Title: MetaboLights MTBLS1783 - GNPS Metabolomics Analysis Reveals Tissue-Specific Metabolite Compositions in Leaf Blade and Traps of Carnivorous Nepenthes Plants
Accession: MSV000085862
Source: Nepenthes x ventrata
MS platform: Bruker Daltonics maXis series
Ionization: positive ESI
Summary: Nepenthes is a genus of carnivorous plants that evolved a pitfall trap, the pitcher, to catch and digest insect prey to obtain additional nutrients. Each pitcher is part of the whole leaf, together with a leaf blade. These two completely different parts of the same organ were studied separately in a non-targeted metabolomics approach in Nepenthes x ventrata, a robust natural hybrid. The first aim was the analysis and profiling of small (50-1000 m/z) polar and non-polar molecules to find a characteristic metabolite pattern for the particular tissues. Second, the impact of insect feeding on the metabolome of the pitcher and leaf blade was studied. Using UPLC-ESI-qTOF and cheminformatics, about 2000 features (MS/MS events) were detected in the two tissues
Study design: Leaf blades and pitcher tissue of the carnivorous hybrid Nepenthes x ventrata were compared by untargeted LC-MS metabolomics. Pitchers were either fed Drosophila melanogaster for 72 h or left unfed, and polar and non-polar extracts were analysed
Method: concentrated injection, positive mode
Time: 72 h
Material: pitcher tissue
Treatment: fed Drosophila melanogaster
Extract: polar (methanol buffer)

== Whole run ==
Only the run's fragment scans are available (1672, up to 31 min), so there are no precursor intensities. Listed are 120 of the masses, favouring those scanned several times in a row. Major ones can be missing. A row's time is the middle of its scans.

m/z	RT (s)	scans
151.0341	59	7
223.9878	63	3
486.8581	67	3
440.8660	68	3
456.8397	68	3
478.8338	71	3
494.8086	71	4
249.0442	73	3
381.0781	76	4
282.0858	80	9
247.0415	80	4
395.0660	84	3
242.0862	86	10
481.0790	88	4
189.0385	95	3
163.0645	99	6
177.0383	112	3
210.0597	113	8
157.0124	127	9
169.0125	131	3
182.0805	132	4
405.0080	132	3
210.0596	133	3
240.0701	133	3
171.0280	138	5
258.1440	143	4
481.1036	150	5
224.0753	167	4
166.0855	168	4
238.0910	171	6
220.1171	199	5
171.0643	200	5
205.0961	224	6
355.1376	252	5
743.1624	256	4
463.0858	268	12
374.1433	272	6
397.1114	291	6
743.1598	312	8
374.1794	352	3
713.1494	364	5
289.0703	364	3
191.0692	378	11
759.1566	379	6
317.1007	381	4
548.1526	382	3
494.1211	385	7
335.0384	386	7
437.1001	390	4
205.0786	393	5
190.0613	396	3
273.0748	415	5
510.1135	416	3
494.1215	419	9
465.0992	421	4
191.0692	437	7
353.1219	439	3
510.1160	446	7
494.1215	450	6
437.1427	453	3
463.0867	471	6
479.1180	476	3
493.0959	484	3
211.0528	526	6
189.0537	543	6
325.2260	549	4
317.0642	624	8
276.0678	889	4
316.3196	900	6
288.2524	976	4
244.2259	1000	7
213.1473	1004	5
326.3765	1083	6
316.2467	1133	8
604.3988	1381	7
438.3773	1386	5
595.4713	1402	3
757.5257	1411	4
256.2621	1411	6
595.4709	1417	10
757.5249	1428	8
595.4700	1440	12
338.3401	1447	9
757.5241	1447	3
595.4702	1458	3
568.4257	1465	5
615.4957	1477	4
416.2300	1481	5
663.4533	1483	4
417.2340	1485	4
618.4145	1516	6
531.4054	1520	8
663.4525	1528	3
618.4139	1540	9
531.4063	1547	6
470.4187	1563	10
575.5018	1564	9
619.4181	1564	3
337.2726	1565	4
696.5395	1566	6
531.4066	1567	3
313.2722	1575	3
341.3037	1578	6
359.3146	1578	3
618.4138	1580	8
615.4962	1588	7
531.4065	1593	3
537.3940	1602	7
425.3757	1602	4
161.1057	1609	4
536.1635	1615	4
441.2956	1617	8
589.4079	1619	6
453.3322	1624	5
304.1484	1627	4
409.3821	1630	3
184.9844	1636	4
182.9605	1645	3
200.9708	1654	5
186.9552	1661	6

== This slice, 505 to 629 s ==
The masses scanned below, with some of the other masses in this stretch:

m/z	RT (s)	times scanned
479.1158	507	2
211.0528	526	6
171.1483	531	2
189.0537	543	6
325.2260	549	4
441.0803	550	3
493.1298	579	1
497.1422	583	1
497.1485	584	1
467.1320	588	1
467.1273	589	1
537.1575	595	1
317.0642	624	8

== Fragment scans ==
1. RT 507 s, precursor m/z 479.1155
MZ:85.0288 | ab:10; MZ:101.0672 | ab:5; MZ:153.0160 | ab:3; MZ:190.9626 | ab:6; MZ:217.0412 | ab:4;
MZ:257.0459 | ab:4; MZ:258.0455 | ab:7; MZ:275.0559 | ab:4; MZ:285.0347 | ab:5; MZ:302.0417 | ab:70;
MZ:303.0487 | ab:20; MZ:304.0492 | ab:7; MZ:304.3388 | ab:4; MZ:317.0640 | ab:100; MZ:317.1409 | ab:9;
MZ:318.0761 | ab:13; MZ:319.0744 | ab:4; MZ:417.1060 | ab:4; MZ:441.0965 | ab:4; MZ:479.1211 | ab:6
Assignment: The ion is C22H23O12+. Estimated probability 1.00. Likely class: Flavonoids.
Peaks:
85.0288: C4H5O2+
275.0559: C14H11O6+
302.0417: C15H10O7+•
303.0487: C15H11O7+
317.0640: C16H13O7+
479.1211: precursor

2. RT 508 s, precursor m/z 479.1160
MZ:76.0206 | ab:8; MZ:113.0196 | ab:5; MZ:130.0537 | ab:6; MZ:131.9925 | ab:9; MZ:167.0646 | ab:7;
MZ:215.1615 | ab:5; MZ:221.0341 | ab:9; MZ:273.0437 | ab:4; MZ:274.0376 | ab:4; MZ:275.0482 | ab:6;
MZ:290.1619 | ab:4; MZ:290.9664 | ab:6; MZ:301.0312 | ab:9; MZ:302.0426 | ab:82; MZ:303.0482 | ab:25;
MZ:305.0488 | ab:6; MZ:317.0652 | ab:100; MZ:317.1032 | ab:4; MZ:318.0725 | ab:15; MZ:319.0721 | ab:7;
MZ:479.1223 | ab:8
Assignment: The ion is C22H23O12+. Estimated probability 1.00. Likely class: Flavonoids.
Peaks:
302.0426: C15H10O7+•
305.0488: C11H13O10+
317.0652: C16H13O7+
318.0725: C16H14O7+•
479.1223: precursor

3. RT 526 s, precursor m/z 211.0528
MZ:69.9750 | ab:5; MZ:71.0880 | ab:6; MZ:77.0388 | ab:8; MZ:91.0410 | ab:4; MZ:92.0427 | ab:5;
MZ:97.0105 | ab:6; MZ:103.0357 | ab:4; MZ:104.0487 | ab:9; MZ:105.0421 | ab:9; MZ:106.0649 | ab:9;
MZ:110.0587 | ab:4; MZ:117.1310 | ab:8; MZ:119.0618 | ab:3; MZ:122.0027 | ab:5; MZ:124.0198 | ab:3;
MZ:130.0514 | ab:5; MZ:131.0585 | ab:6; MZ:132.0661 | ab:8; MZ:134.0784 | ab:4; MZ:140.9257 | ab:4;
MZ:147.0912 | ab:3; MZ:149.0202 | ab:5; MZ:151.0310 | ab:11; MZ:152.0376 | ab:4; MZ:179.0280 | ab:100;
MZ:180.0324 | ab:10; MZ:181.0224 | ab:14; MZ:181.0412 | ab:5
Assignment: Ion C9H11N2O2S+, likely [M+H]+ of C9H10N2O2S; structure open. Estimated probability 0.91.
Peaks:
69.9750: C2NS+
77.0388: C6H5+
97.0105: C5H5S+
104.0487: C7H6N+
106.0649: C7H8N+
110.0587: C6H8NO+
151.0310: C7H7N2S+ (C2H4O2 lost)
179.0280: C8H7N2OS+ (CH4O lost)

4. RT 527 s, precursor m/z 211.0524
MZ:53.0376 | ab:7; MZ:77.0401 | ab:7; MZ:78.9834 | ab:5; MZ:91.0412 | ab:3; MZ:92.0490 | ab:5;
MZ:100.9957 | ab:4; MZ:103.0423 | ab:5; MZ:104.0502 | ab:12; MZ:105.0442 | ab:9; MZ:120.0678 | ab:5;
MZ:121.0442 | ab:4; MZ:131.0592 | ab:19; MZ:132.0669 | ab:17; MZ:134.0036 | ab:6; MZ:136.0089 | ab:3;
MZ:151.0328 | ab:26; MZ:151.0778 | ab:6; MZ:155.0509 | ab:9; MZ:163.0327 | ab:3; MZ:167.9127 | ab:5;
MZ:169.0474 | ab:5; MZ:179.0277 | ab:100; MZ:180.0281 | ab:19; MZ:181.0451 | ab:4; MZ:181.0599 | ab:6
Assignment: Ion C9H11N2O2S+, likely [M+H]+ of C9H10N2O2S; structure open. Estimated probability 0.96.
Peaks:
53.0376: C4H5+
92.0490: C6H6N+
104.0502: C7H6N+
105.0442: C6H5N2+
131.0592: C8H7N2+ (CH4O2S lost)
132.0669: C8H8N2+•
151.0328: C7H7N2S+ (C2H4O2 lost)
179.0277: C8H7N2OS+ (CH4O lost)

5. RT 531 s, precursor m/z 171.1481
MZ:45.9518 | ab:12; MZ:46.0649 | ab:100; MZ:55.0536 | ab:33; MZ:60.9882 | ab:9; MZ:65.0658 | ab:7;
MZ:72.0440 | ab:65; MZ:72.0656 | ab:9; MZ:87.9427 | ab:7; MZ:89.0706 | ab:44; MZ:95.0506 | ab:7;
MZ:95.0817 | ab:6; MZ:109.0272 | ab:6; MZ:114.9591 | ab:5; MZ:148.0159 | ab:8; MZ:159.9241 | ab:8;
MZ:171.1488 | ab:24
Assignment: Ion C9H19N2O+, likely [M+H]+ of C9H18N2O; structure open. Estimated probability 0.96. Likely class: Organic carbonic acids and derivatives.
Peaks:
46.0649: C2H8N+
55.0536: C4H7+
72.0440: C3H6NO+ (C6H13N lost)
89.0706: C3H9N2O+ (C6H10 lost)
171.1488: precursor
Chance of each structure for C9H18N2O [M+H]+:
38% 3-Cyclohexyl-1,1-dimethylurea, CN(C)C(=O)NC1CCCCC1
62% something else

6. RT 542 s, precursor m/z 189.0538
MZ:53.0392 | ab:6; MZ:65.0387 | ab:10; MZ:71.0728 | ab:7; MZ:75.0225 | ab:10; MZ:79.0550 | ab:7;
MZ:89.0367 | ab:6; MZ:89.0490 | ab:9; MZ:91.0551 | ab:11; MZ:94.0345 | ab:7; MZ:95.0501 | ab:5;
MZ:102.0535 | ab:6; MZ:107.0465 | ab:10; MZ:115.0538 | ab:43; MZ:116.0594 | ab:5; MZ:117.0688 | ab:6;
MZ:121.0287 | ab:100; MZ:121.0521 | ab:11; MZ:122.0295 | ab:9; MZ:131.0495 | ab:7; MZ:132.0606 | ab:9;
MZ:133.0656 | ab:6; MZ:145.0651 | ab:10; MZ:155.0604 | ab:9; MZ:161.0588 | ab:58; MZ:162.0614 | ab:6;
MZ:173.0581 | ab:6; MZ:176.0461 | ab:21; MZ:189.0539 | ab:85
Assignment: The ion is C11H9O3+. Estimated probability 1.00.
Peaks:
53.0392: C4H5+
65.0387: C5H5+
115.0538: C9H7+ (C2H2O3 lost)
117.0688: C9H9+ (C2O3 lost)
121.0287: C7H5O2+ (C4H4O lost)
131.0495: C9H7O+ (C2H2O2 lost)
145.0651: C10H9O+ (CO2 lost)
161.0588: C10H9O2+ (CO lost)
176.0461: C10H8O3+•
189.0539: precursor

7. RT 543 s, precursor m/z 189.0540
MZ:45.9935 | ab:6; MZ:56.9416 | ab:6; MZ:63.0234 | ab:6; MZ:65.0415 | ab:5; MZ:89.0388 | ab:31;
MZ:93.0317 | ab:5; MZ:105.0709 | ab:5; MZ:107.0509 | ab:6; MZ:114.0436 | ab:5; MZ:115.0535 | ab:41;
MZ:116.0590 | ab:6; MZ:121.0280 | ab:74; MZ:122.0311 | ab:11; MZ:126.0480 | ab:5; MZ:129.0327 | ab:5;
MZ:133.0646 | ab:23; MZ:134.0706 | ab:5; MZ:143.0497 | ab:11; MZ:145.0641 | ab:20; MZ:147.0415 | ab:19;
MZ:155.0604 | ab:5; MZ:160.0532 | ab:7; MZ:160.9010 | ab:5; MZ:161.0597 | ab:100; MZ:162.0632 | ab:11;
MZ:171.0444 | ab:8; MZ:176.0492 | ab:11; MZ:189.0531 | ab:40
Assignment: C11H8O3, [M+H]+: Plumbagin or an isomer (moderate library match). CC1=CC(=O)c2c(O)cccc2C1=O. Belongs to Benzenoids / Naphthalenes.
Peaks:
115.0535: C9H7+ (C2H2O3 lost)
121.0280: C7H5O2+ (C4H4O lost)
133.0646: C9H9O+ (C2O2 lost)
143.0497: C10H7O+ (CH2O2 lost)
161.0597: C10H9O2+ (CO lost)
171.0444: C11H7O2+ (H2O lost)
189.0531: precursor

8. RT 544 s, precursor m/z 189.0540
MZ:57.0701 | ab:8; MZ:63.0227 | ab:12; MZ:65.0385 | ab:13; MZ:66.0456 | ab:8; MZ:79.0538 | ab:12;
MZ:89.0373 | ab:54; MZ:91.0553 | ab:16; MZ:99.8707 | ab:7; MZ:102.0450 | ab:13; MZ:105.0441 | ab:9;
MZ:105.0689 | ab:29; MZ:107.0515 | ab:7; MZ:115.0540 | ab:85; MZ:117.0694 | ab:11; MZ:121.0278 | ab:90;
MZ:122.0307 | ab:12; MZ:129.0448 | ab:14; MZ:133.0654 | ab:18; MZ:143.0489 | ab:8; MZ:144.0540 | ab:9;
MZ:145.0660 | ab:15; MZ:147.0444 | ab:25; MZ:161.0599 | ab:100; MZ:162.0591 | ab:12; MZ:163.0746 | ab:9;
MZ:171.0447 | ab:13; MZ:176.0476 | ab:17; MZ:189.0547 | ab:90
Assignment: The ion is C11H9O3+. Estimated probability 1.00.
Peaks:
63.0227: C5H3+
65.0385: C5H5+
89.0373: C7H5+
105.0689: C8H9+ (C3O3 lost)
115.0540: C9H7+ (C2H2O3 lost)
117.0694: C9H9+ (C2O3 lost)
121.0278: C7H5O2+ (C4H4O lost)
133.0654: C9H9O+ (C2O2 lost)
143.0489: C10H7O+ (CH2O2 lost)
147.0444: C9H7O2+ (C2H2O lost)
161.0599: C10H9O2+ (CO lost)
189.0547: precursor

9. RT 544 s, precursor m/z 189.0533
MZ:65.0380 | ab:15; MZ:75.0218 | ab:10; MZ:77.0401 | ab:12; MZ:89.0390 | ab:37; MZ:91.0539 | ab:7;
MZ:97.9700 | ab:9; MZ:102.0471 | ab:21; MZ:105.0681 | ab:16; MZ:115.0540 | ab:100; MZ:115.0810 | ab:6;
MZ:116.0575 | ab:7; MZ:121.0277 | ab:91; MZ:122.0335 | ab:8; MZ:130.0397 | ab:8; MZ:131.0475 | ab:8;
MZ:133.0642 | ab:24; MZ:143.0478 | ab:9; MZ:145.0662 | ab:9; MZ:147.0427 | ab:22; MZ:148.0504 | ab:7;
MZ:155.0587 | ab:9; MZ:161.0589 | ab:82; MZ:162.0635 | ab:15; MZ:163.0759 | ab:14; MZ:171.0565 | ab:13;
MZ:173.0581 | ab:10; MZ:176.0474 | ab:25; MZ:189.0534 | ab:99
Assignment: The ion is C11H9O3+. Estimated probability 1.00. Likely class: Naphthalenes.
Peaks:
65.0380: C5H5+
89.0390: C7H5+
91.0539: C7H7+ (C4H2O3 lost)
102.0471: C8H6+•
115.0540: C9H7+ (C2H2O3 lost)
121.0277: C7H5O2+ (C4H4O lost)
133.0642: C9H9O+ (C2O2 lost)
143.0478: C10H7O+ (CH2O2 lost)
147.0427: C9H7O2+ (C2H2O lost)
161.0589: C10H9O2+ (CO lost)
176.0474: C10H8O3+•
189.0534: precursor

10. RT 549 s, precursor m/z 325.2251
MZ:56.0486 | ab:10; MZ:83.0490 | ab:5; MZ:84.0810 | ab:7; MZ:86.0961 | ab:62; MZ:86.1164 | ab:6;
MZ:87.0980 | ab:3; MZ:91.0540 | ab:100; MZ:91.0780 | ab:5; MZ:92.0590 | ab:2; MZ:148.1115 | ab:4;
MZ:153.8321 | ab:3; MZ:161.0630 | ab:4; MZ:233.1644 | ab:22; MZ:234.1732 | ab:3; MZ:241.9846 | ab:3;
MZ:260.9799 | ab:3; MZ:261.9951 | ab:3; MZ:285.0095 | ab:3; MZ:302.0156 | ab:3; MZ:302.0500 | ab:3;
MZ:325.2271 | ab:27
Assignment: Level 2: Denatonium | C21H29N2O | [M]+ | c1ccc(C[N+](CC)(CC)CC(=O)Nc2c(C)cccc2C)cc1. (Carboxylic acids and derivatives).
Peaks:
56.0486: C3H6N+
84.0810: C5H10N+
86.0961: C5H12N+
91.0540: C7H7+ benzyl/tropylium
233.1644: C14H21N2O+ (C7H8 lost)
325.2271: precursor

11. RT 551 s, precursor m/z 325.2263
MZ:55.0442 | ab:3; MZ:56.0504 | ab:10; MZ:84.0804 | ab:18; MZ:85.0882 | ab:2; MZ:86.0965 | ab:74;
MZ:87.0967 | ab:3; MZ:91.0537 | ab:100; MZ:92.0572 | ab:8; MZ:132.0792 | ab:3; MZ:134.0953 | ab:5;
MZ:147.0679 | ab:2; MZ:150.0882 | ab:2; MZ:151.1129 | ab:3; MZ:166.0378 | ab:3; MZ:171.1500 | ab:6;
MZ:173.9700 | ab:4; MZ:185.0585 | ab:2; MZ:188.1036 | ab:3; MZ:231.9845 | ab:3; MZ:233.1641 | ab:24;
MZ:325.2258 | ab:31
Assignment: C21H29N2O, seen as [M]+. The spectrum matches Denatonium, CC[N+](CC)(CC(=O)Nc1c(C)cccc1C)Cc1ccccc1 (MSI level 2). Class: Organic acids and derivatives / Carboxylic acids and derivatives.
Peaks:
84.0804: C5H10N+
86.0965: C5H12N+
91.0537: C7H7+ benzyl/tropylium
233.1641: C14H21N2O+ (C7H8 lost)
325.2258: precursor

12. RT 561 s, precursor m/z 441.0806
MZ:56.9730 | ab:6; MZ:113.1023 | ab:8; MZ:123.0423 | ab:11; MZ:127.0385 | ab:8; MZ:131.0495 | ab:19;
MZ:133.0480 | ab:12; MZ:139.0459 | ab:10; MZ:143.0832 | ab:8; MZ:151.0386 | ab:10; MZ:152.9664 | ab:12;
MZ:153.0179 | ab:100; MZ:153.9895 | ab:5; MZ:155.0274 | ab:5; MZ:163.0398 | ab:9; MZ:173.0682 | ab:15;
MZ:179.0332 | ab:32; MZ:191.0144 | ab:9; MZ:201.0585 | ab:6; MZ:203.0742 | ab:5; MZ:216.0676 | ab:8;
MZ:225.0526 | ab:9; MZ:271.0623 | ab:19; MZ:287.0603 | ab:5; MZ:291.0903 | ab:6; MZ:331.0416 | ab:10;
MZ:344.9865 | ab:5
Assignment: Ion formula probably C22H17O10+. Estimated probability 0.86.
Peaks:
127.0385: C6H7O3+
131.0495: C9H7O+
151.0386: C8H7O3+
153.0179: C7H5O4+
179.0332: C9H7O4+
225.0526: C14H9O3+

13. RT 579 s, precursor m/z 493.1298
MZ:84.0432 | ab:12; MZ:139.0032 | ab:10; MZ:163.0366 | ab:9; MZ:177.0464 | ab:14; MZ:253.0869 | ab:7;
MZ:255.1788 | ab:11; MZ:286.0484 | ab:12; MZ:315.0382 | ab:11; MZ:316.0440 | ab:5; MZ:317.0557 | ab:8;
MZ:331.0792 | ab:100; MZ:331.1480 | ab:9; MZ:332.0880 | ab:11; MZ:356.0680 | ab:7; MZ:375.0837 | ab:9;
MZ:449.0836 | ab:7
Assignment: The ion is C23H25O12+. Estimated probability 0.96. Likely class: Flavonoids.
Peaks:
331.0792: C17H15O7+
332.0880: C17H16O7+•
375.0837: C22H15O6+

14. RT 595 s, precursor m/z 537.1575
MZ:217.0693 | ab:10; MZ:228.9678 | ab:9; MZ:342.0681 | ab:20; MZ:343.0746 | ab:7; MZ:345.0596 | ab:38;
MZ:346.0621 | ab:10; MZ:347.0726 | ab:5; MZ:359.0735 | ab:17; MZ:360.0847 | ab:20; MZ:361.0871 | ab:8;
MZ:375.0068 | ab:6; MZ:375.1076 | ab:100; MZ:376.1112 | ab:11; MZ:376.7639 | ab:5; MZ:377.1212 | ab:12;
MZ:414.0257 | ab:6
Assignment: Ion C25H29O13+, likely [M+H]+ of C25H28O13; structure open. Estimated probability 0.95.
Peaks:
217.0693: C9H13O6+
345.0596: C17H13O8+
359.0735: C18H15O8+
360.0847: C18H16O8+•
375.1076: C19H19O8+
377.1212: C19H21O8+

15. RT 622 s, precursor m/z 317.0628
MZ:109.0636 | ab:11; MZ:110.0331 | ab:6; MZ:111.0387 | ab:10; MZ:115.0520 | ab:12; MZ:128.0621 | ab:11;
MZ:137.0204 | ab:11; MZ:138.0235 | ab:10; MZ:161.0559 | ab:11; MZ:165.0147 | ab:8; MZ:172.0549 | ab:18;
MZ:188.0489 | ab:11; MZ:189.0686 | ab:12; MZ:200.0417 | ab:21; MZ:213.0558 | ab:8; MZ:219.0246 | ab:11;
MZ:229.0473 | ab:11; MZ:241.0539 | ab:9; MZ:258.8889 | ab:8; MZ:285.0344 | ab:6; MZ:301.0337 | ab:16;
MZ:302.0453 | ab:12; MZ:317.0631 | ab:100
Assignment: The ion is C16H13O7+. A better scan would help confirm this.

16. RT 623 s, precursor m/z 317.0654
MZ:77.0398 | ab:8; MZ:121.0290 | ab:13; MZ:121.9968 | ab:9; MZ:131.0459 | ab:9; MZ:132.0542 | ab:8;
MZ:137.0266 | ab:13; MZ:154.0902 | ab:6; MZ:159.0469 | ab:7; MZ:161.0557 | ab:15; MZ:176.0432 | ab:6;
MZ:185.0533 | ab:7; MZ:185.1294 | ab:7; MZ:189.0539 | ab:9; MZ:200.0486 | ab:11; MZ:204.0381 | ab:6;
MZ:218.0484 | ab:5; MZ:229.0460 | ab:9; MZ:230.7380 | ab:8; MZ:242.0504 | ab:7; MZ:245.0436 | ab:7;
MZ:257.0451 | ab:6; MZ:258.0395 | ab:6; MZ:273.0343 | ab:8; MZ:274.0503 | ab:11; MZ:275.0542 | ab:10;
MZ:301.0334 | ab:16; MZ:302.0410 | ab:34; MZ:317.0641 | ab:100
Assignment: The ion is C16H13O7+.

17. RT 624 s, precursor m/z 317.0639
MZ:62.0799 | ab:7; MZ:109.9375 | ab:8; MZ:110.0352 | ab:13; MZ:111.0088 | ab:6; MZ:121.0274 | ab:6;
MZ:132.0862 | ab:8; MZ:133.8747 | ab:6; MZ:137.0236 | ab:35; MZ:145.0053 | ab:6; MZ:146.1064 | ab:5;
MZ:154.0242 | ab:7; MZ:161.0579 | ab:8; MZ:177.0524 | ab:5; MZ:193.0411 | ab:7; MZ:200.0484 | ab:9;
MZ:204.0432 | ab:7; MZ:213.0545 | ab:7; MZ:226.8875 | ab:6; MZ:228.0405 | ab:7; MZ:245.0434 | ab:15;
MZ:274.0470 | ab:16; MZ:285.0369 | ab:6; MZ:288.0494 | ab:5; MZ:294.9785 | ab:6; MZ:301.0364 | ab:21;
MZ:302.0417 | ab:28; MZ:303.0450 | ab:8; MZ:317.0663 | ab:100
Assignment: The ion is C16H13O7+.

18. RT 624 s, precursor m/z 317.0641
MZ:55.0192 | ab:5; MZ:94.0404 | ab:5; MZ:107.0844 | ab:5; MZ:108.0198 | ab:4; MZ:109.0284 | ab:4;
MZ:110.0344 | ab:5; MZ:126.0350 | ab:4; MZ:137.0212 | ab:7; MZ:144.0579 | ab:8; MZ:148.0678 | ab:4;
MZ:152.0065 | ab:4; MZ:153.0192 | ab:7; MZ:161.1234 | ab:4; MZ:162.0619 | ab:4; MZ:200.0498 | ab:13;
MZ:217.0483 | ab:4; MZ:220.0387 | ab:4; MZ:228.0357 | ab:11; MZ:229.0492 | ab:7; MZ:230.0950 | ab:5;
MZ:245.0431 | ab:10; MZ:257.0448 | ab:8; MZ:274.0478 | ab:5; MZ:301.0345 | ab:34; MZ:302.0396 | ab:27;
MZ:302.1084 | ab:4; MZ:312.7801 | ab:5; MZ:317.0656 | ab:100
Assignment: The ion is C16H13O7+. Estimated probability 1.00.
Peaks:
94.0404: C6H6O+•
108.0198: C6H4O2+•
109.0284: C6H5O2+
217.0483: C12H9O4+
229.0492: C13H9O4+ (C3H4O3 lost)
245.0431: C13H9O5+ (C3H4O2 lost)
257.0448: C14H9O5+ (C2H4O2 lost)
274.0478: C14H10O6+•
301.0345: C15H9O7+ (CH4 lost)
302.0396: C15H10O7+•
317.0656: precursor

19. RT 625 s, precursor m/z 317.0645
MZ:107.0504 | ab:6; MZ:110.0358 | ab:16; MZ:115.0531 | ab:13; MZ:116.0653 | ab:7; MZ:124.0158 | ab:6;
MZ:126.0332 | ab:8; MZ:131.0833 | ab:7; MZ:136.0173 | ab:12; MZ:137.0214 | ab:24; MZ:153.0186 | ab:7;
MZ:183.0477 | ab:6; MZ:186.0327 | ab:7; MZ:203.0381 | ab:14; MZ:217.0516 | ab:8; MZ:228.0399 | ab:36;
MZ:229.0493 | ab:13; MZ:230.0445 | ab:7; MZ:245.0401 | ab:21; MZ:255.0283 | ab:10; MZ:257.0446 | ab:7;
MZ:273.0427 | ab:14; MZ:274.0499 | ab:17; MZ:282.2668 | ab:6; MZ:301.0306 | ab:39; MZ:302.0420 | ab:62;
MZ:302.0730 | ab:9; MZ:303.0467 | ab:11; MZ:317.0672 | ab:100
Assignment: Neutral losses: C2H4O2 to 257.0446. By mass alone: 115.0531 C9H7+. Formula: undetermined. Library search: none.

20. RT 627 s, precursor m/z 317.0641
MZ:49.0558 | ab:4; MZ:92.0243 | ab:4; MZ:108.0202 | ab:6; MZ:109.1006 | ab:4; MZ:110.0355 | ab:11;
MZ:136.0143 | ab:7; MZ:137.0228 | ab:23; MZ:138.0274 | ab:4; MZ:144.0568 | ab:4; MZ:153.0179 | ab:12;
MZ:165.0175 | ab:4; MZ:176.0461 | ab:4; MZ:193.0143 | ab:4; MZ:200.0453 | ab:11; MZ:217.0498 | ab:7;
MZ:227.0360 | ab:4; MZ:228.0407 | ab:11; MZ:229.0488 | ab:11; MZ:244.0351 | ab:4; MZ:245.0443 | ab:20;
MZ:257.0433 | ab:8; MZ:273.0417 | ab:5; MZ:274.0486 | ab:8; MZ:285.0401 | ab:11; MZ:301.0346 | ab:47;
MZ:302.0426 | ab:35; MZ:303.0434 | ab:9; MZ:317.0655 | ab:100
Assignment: [M+H]+ of C16H12O7. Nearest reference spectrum 3-O-methylquercetin, c1(-c2oc3cc(O)cc(O)c3c(=O)c2OC)ccc(O)c(O)c1; the fit is partial, so an isomer is as likely. Could also be Azaleatin (COc1cc(O)cc2oc(-c3ccc(O)c(O)c3)c(O)c(=O)c12).
Peaks:
108.0202: C6H4O2+•
110.0355: C6H6O2+•
136.0143: C7H4O3+•
137.0228: C7H5O3+
153.0179: C7H5O4+
165.0175: C8H5O4+
200.0453: C12H8O3+•
217.0498: C12H9O4+
228.0407: C13H8O4+•
229.0488: C13H9O4+ (C3H4O3 lost)
245.0443: C13H9O5+ (C3H4O2 lost)
257.0433: C14H9O5+ (C2H4O2 lost)
285.0401: C15H9O6+ (CH4O lost)
301.0346: C15H9O7+ (CH4 lost)
302.0426: C15H10O7+•
317.0655: precursor

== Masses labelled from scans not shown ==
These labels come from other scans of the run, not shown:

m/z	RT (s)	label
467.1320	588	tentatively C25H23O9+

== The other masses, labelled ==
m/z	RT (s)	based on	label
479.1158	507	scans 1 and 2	C22H23O12+
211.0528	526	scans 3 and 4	probably C9H10N2O2S [M+H]+
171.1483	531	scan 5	probably C9H18N2O [M+H]+
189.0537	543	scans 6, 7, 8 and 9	tentatively Plumbagin or an isomer, C11H8O3 [M+H]+
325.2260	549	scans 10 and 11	putatively Denatonium, C21H29N2O [M]+, usually a lab contaminant
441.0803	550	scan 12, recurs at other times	tentatively C22H17O10+ (perhaps background, or a peak's tail)
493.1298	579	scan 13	C23H25O12+
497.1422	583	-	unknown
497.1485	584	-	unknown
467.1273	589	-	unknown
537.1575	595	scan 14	probably C25H28O13 [M+H]+
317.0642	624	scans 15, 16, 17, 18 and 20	tentatively 3-O-methylquercetin or an isomer, C16H12O7 [M+H]+